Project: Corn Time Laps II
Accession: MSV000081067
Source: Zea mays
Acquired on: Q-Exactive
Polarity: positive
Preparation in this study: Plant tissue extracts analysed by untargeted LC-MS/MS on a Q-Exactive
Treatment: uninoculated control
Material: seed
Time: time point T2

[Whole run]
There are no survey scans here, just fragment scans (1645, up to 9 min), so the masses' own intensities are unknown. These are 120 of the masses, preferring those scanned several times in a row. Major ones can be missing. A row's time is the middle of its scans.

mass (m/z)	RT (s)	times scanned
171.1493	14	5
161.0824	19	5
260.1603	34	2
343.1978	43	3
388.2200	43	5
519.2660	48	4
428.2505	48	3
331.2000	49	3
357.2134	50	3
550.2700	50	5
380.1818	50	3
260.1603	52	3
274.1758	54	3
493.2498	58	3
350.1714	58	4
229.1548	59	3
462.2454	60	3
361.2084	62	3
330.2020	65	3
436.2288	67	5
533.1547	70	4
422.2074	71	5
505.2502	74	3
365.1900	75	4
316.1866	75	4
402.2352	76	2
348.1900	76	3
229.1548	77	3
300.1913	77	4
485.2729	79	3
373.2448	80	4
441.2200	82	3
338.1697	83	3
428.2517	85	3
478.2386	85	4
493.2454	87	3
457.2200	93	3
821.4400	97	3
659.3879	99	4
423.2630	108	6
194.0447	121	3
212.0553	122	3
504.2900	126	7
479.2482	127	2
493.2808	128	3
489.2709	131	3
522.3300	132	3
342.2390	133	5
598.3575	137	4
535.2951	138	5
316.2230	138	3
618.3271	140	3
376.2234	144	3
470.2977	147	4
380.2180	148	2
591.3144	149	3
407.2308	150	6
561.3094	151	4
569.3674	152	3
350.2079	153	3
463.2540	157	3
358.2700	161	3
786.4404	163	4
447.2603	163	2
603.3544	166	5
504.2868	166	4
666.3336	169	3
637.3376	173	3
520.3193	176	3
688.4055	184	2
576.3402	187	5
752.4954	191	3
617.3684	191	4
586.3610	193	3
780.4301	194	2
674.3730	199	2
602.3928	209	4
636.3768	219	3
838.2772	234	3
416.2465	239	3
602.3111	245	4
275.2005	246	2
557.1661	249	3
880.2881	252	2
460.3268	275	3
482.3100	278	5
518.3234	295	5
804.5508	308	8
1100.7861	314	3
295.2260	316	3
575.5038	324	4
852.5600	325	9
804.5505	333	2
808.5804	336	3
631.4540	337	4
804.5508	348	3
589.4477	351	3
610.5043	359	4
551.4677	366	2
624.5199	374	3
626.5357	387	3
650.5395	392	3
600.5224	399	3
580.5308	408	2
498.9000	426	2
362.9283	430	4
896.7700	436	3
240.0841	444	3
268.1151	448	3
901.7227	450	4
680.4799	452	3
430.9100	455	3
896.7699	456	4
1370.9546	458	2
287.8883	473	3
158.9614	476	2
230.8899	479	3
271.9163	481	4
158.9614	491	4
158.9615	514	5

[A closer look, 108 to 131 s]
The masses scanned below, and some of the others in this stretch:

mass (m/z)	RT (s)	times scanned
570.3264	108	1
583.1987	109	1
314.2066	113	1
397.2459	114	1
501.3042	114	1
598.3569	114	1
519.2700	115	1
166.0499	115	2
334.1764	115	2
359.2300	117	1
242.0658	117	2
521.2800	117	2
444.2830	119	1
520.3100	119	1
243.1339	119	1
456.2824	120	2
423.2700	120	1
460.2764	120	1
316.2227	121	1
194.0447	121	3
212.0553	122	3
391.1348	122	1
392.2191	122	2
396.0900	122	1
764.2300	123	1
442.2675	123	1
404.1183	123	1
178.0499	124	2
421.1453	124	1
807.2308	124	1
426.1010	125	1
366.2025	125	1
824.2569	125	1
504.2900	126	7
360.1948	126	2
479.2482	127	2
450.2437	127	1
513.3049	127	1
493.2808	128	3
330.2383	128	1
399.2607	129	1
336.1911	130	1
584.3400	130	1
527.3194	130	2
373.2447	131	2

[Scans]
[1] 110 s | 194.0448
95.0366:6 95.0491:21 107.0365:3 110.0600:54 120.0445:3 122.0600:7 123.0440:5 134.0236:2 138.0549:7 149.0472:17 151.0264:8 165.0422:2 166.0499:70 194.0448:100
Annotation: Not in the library, but it fragments like Coixol (COc1ccc2[nH]c(=O)oc2c1) offset by +27.9949 = +CO. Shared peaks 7, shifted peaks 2. That gives C9H7NO4 ([M+H]+). Treat the relationship as a lead only.
Peak assignments: 95.0491 C6H7O+; 110.0600 C6H8NO+; 122.0600 C7H8NO+; 123.0440 C7H7O2+; 134.0236 C7H4NO2+; 138.0549 C7H8NO2+; 151.0264 C7H5NO3+•; 166.0499 C8H8NO3+; 194.0448 C9H8NO4+ (precursor)

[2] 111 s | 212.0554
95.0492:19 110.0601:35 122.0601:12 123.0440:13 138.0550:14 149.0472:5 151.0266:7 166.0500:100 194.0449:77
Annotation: Composition C9H10NO5+; not identified further. Estimated probability 1.00. Class: Benzoxazines.
Peak assignments: 95.0492 C6H7O+; 110.0601 C6H8NO+; 122.0601 C7H8NO+; 123.0440 C7H7O2+; 138.0550 C7H8NO2+; 166.0500 C8H8NO3+; 194.0449 C9H8NO4+

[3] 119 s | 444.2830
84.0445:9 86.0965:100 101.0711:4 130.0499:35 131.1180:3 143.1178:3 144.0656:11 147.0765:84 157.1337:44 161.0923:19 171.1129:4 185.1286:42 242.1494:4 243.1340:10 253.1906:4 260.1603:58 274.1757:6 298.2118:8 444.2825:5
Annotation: C20H38N5O6+; most likely C20H37N5O6 as [M+H]+. No structure assigned. Estimated probability 0.98.
Peak assignments: 84.0445 C4H6NO+; 86.0965 C5H12N+; 130.0499 C5H8NO3+; 144.0656 C6H10NO3+; 147.0765 C5H11N2O3+; 157.1337 C8H17N2O+; 161.0923 C6H13N2O3+; 185.1286 C9H17N2O2+; 243.1340 C11H19N2O4+; 253.1906 C14H25N2O2+; 260.1603 C11H22N3O4+; 274.1757 C12H24N3O4+; 298.2118 C15H28N3O3+; 444.2825 C20H38N5O6+ (precursor)

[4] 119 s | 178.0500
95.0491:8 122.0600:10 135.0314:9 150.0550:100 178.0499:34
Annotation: Composition C9H8NO3+; not identified further. Estimated probability 1.00.
Peak assignments: 95.0491 C6H7O+; 122.0600 C7H8NO+; 150.0550 C8H8NO2+; 178.0499 C9H8NO3+ (precursor)

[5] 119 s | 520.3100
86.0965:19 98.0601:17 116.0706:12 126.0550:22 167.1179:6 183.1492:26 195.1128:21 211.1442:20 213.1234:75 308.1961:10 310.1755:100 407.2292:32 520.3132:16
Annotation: C26H42N5O6+; most likely C26H41N5O6 as [M+H]+. No structure assigned. Estimated probability 1.00.
Peak assignments: 86.0965 C5H12N+; 98.0601 C5H8NO+; 116.0706 C5H10NO2+; 126.0550 C6H8NO2+; 167.1179 C9H15N2O+; 183.1492 C10H19N2O+; 195.1128 C10H15N2O2+; 211.1442 C11H19N2O2+; 213.1234 C10H17N2O3+; 308.1961 C16H26N3O3+; 310.1755 C15H24N3O4+; 407.2292 C20H31N4O5+; 520.3132 C26H42N5O6+ (precursor)
Structure candidates for C26H41N5O6 [M+H]+, most likely first: CCC(C)C(N)C(=O)N1CCCC1C(=O)N1CCCC1C(=O)N1CCCC1C(=O)N1CCCC1C(=O)O (in silico): 0.12; CC(C)CC(N)C(=O)N1CCCC1C(=O)N1CCCC1C(=O)N1CCCC1C(=O)N1CCCC1C(=O)O (in silico): 0.08; not listed: 0.80

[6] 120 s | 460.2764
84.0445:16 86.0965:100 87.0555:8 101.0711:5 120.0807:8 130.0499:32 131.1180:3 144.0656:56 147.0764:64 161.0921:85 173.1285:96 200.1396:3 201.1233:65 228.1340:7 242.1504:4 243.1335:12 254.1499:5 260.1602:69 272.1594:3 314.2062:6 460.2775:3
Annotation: C20H38N5O7+; most likely C20H37N5O7 as [M+H]+. No structure assigned. Estimated probability 0.98.
Peak assignments: 84.0445 C4H6NO+; 86.0965 C5H12N+; 87.0555 C3H7N2O+; 101.0711 C4H9N2O+; 120.0807 C8H10N+; 130.0499 C5H8NO3+; 144.0656 C6H10NO3+; 147.0764 C5H11N2O3+; 161.0921 C6H13N2O3+; 173.1285 C8H17N2O2+; 201.1233 C9H17N2O3+; 228.1340 C10H18N3O3+; 242.1504 C11H20N3O3+; 243.1335 C11H19N2O4+; 254.1499 C12H20N3O3+; 260.1602 C11H22N3O4+; 314.2062 C15H28N3O4+; 460.2775 C20H38N5O7+ (precursor)

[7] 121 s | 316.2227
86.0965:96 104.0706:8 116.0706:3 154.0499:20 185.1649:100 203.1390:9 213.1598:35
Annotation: C15H30N3O4+; most likely C15H29N3O4 as [M+H]+. No structure assigned. Estimated probability 0.98. Class: Polypeptides.
Peak assignments: 86.0965 C5H12N+; 104.0706 C4H10NO2+; 154.0499 C7H8NO3+; 185.1649 C10H21N2O+; 203.1390 C9H19N2O3+; 213.1598 C11H21N2O2+

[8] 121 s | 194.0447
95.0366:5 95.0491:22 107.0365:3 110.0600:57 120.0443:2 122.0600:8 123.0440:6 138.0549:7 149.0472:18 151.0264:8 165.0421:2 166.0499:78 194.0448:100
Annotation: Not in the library, but it fragments like Coixol (COc1ccc2[nH]c(=O)oc2c1) offset by +27.9949 = +CO. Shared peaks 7, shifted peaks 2. Formula C9H7NO4, [M+H]+. The scaffold is a hypothesis.
Peak assignments: 95.0491 C6H7O+; 110.0600 C6H8NO+; 122.0600 C7H8NO+; 123.0440 C7H7O2+; 138.0549 C7H8NO2+; 151.0264 C7H5NO3+•; 166.0499 C8H8NO3+; 194.0448 C9H8NO4+ (precursor)

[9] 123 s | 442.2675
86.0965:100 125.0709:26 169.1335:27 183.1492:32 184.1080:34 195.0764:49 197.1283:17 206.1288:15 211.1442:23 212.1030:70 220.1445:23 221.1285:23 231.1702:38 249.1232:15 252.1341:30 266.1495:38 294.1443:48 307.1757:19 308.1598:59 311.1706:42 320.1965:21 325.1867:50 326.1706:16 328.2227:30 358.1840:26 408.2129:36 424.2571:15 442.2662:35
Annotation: Best ion formula, uncertain: C20H36N5O6+. Another ion of the same compound would help confirm this. Estimated probability 0.67.
Peak assignments: 86.0965 C5H12N+; 125.0709 C6H9N2O+; 169.1335 C9H17N2O+; 183.1492 C10H19N2O+; 184.1080 C8H14N3O2+; 195.0764 C9H11N2O3+; 197.1283 C10H17N2O2+; 206.1288 C11H16N3O+; 211.1442 C11H19N2O2+; 212.1030 C9H14N3O3+; 220.1445 C12H18N3O+; 221.1285 C12H17N2O2+; 231.1702 C11H23N2O3+; 249.1232 C13H17N2O3+; 252.1341 C12H18N3O3+; 266.1495 C13H20N3O3+; 294.1443 C14H20N3O4+; 307.1757 C15H23N4O3+; 308.1598 C15H22N3O4+; 311.1706 C14H23N4O4+; 320.1965 C17H26N3O3+; 325.1867 C15H25N4O4+; 326.1706 C15H24N3O5+; 328.2227 C16H30N3O4+; 358.1840 C15H26N4O6+•; 424.2571 C20H34N5O5+; 442.2662 C20H36N5O6+ (precursor)

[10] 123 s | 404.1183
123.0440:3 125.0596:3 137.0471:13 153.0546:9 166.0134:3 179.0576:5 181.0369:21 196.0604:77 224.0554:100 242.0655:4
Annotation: Tentatively COc1ccc2c(c1OC)OC(OC1OC(CO)C(O)C(O)C1O)C(=O)N2O or a related isomer (C16H21NO11, [M+H]+). Estimated probability 0.58. Class: Organooxygen compounds.
Peak assignments: 137.0471 C7H7NO2+•; 153.0546 C8H9O3+; 181.0369 C8H7NO4+•; 196.0604 C9H10NO4+; 224.0554 C10H10NO5+

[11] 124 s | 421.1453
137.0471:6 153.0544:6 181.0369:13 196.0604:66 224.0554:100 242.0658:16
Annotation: Comes out with scan 10, and the two masses fit one molecule, C16H21NO11, as [M+H]+ there and [M+NH4]+ here. Likely COc1ccc2c(c1OC)OC(OC1OC(CO)C(O)C(O)C1O)C(=O)N2O or a close isomer (C16H21NO11, [M+NH4]+). Estimated probability 0.72.
Peak assignments: 153.0544 C8H9O3+; 181.0369 C8H7NO4+•; 196.0604 C9H10NO4+; 224.0554 C10H10NO5+; 242.0658 C10H12NO6+

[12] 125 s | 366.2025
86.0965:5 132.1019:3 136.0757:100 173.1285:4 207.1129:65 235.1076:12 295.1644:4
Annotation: Tentatively Ala-Tyr-Leu, CC(C)CC(NC(=O)C(Cc1ccc(O)cc1)NC(=O)C(C)N)C(=O)O or a related isomer (C18H27N3O5, [M+H]+). Estimated probability 0.52.
Peak assignments: 86.0965 C5H12N+; 136.0757 C8H10NO+; 207.1129 C11H15N2O2+; 235.1076 C12H15N2O3+; 295.1644 C15H23N2O4+

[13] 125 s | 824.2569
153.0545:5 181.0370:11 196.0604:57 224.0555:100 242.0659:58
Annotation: Appears at about the same time as scan 11, and the two masses fit one molecule, C16H21NO11, as [M+NH4]+ there and [2M+NH4]+ here. So this ion is probably C32H46N3O22+.
Peak assignments: 153.0545 C8H9O3+; 181.0370 C8H7NO4+•; 196.0604 C9H10NO4+; 224.0555 C10H10NO5+; 242.0659 C10H12NO6+

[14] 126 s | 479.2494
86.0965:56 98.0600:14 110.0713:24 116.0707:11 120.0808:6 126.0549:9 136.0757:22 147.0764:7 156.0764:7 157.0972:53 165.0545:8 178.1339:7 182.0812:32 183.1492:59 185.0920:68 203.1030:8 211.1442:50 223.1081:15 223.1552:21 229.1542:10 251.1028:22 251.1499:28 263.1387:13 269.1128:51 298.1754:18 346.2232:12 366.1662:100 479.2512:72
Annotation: C23H35N4O7+; most likely C23H34N4O7 as [M+H]+. No structure assigned. Estimated probability 1.00. Class: Polypeptides.
Peak assignments: 86.0965 C5H12N+; 98.0600 C5H8NO+; 110.0713 C5H8N3+; 116.0707 C5H10NO2+; 120.0808 C8H10N+; 126.0549 C6H8NO2+; 136.0757 C8H10NO+; 147.0764 C5H11N2O3+; 156.0764 C6H10N3O2+; 157.0972 C7H13N2O2+; 165.0545 C9H9O3+; 178.1339 C10H16N3+; 182.0812 C9H12NO3+; 183.1492 C10H19N2O+; 185.0920 C8H13N2O3+; 203.1030 C8H15N2O4+; 211.1442 C11H19N2O2+; 223.1081 C11H15N2O3+; 229.1542 C11H21N2O3+; 251.1028 C12H15N2O4+; 263.1387 C14H19N2O3+; 269.1128 C12H17N2O5+; 298.1754 C14H24N3O4+; 346.2232 C17H32NO6+; 366.1662 C17H24N3O6+; 479.2512 C23H35N4O7+ (precursor)

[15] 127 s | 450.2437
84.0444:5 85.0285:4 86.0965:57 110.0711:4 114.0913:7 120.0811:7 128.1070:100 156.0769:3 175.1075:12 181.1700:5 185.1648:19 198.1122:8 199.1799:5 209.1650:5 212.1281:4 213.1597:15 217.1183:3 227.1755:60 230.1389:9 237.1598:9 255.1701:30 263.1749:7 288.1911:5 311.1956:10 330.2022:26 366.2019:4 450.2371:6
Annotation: Fragments with one fitting formula: 128.1070 C7H14NO+, 120.0811 C8H10N+, 86.0965 C5H12N+, 84.0444 C4H6NO+. Commonly read as 86.0965 (leucine or isoleucine immonium), though other structures fit. Ranked ion formulas (unconfirmed): C19H36N3O9+ 0.13.

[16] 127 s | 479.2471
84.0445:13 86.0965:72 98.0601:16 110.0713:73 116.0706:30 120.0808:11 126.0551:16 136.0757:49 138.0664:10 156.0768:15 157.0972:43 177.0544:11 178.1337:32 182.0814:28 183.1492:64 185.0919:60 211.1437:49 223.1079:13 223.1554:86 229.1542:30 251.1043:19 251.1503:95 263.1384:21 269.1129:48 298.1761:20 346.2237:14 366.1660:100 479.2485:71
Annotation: C23H35N4O7+; most likely C23H34N4O7 as [M+H]+. No structure assigned. A better scan would help confirm this. Estimated probability 0.91.
Peak assignments: 84.0445 C4H6NO+; 86.0965 C5H12N+; 98.0601 C5H8NO+; 110.0713 C5H8N3+; 116.0706 C5H10NO2+; 120.0808 C8H10N+; 126.0551 C6H8NO2+; 136.0757 C8H10NO+; 138.0664 C6H8N3O+; 156.0768 C6H10N3O2+; 157.0972 C7H13N2O2+; 177.0544 C10H9O3+; 178.1337 C10H16N3+; 182.0814 C9H12NO3+; 183.1492 C10H19N2O+; 185.0919 C8H13N2O3+; 211.1437 C11H19N2O2+; 223.1079 C11H15N2O3+; 223.1554 C11H19N4O+; 229.1542 C11H21N2O3+; 251.1043 C15H13N3O+•; 251.1503 C12H19N4O2+; 263.1384 C14H19N2O3+; 269.1129 C12H17N2O5+; 298.1761 C14H24N3O4+; 346.2237 C17H32NO6+; 366.1660 C17H24N3O6+; 479.2485 C23H35N4O7+ (precursor)

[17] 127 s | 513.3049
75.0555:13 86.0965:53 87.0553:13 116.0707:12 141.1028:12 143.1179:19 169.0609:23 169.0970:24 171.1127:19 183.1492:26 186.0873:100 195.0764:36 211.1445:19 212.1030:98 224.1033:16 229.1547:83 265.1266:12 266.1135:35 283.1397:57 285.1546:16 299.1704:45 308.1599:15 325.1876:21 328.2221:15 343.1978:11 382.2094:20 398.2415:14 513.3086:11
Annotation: Fragments with one fitting formula: 169.0609 C7H9N2O3+, 143.1179 C7H15N2O+, 141.1028 C7H13N2O+, 116.0707 C5H10NO2+, 87.0553 C3H7N2O+, 86.0965 C5H12N+, 75.0555 C2H7N2O+. Commonly read as 86.0965 (leucine or isoleucine immonium), though other structures fit.

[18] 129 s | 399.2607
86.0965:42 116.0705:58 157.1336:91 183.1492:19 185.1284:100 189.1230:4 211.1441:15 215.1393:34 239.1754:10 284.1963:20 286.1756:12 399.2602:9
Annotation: Tentatively CCC(C)C(N)C(=O)NC(C)C(=O)NC(C(=O)N1CCCC1C(=O)O)C(C)C or a related isomer (C19H34N4O5, [M+H]+). Estimated probability 0.50.
Peak assignments: 86.0965 C5H12N+; 116.0705 C5H10NO2+; 157.1336 C8H17N2O+; 183.1492 C10H19N2O+; 185.1284 C9H17N2O2+; 211.1441 C11H19N2O2+; 215.1393 C10H19N2O3+; 239.1754 C13H23N2O2+; 284.1963 C14H26N3O3+; 286.1756 C13H24N3O4+; 399.2602 C19H35N4O5+ (precursor)

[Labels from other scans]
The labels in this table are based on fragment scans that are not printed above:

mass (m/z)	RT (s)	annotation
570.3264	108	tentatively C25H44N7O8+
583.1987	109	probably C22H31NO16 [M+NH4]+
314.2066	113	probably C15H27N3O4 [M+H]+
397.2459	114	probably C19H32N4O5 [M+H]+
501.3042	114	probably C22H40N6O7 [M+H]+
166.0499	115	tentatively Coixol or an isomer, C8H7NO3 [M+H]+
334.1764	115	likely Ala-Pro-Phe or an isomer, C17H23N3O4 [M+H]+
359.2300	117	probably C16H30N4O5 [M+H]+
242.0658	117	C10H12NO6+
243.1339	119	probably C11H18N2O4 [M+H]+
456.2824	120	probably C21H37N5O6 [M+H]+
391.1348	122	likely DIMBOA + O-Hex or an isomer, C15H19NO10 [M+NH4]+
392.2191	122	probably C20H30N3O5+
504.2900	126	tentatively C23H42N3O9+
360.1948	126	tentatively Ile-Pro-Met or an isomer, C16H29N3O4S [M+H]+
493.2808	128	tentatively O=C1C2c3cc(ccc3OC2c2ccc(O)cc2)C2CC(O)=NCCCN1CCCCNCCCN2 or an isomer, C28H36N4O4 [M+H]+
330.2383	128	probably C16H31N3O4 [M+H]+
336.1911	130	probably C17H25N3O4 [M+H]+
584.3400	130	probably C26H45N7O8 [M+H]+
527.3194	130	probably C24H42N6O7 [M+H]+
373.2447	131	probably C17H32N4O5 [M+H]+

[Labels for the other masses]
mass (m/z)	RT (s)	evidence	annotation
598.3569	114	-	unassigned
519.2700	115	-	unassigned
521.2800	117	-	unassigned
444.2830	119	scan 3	probably C20H37N5O6 [M+H]+
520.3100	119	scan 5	probably C26H41N5O6 [M+H]+
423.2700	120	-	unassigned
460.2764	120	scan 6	probably C20H37N5O7 [M+H]+
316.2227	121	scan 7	probably C15H29N3O4 [M+H]+
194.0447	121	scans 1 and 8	probably C9H7NO4 [M+H]+
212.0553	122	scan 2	C9H10NO5+
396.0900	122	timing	probably [M+Na]+ of the molecule that gives 391.1348 (likely DIMBOA + O-Hex or an isomer)
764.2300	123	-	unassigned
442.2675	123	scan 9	tentatively C20H36N5O6+
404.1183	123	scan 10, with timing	probably [M+H]+ of the molecule that gives 421.1453 (C16H21NO11)
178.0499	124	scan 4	C9H8NO3+
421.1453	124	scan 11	likely COc1ccc2c(c1OC)OC(OC1OC(CO)C(O)C(O)C1O)C(=O)N2O or an isomer, C16H21NO11 [M+NH4]+
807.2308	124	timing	probably [2M+H]+ of the molecule that gives 421.1453 (C16H21NO11)
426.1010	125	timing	probably [M+Na]+ of the molecule that gives 421.1453 (C16H21NO11)
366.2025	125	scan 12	tentatively Ala-Tyr-Leu or an isomer, C18H27N3O5 [M+H]+
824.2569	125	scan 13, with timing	probably [2M+NH4]+ of the molecule that gives 421.1453 (C16H21NO11)
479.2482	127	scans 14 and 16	probably C23H34N4O7 [M+H]+
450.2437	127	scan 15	unassigned
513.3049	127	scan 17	unassigned
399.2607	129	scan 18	tentatively CCC(C)C(N)C(=O)NC(C)C(=O)NC(C(=O)N1CCCC1C(=O)O)C(C)C or an isomer, C19H34N4O5 [M+H]+

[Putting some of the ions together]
- At 122 s, 2 masses probably come from one molecule, likely DIMBOA + O-Hex or an isomer (C15H19NO10): 391.1348 [M+NH4]+ and 396.0900 [M+Na]+.
- At 124 s, 5 masses probably come from one molecule, likely COc1ccc2c(c1OC)OC(OC1OC(CO)C(O)C(O)C1O)C(=O)N2O or an isomer (C16H21NO11): 421.1453 [M+NH4]+, 404.1183 [M+H]+, 426.1010 [M+Na]+, 807.2308 [2M+H]+ and 824.2569 [2M+NH4]+.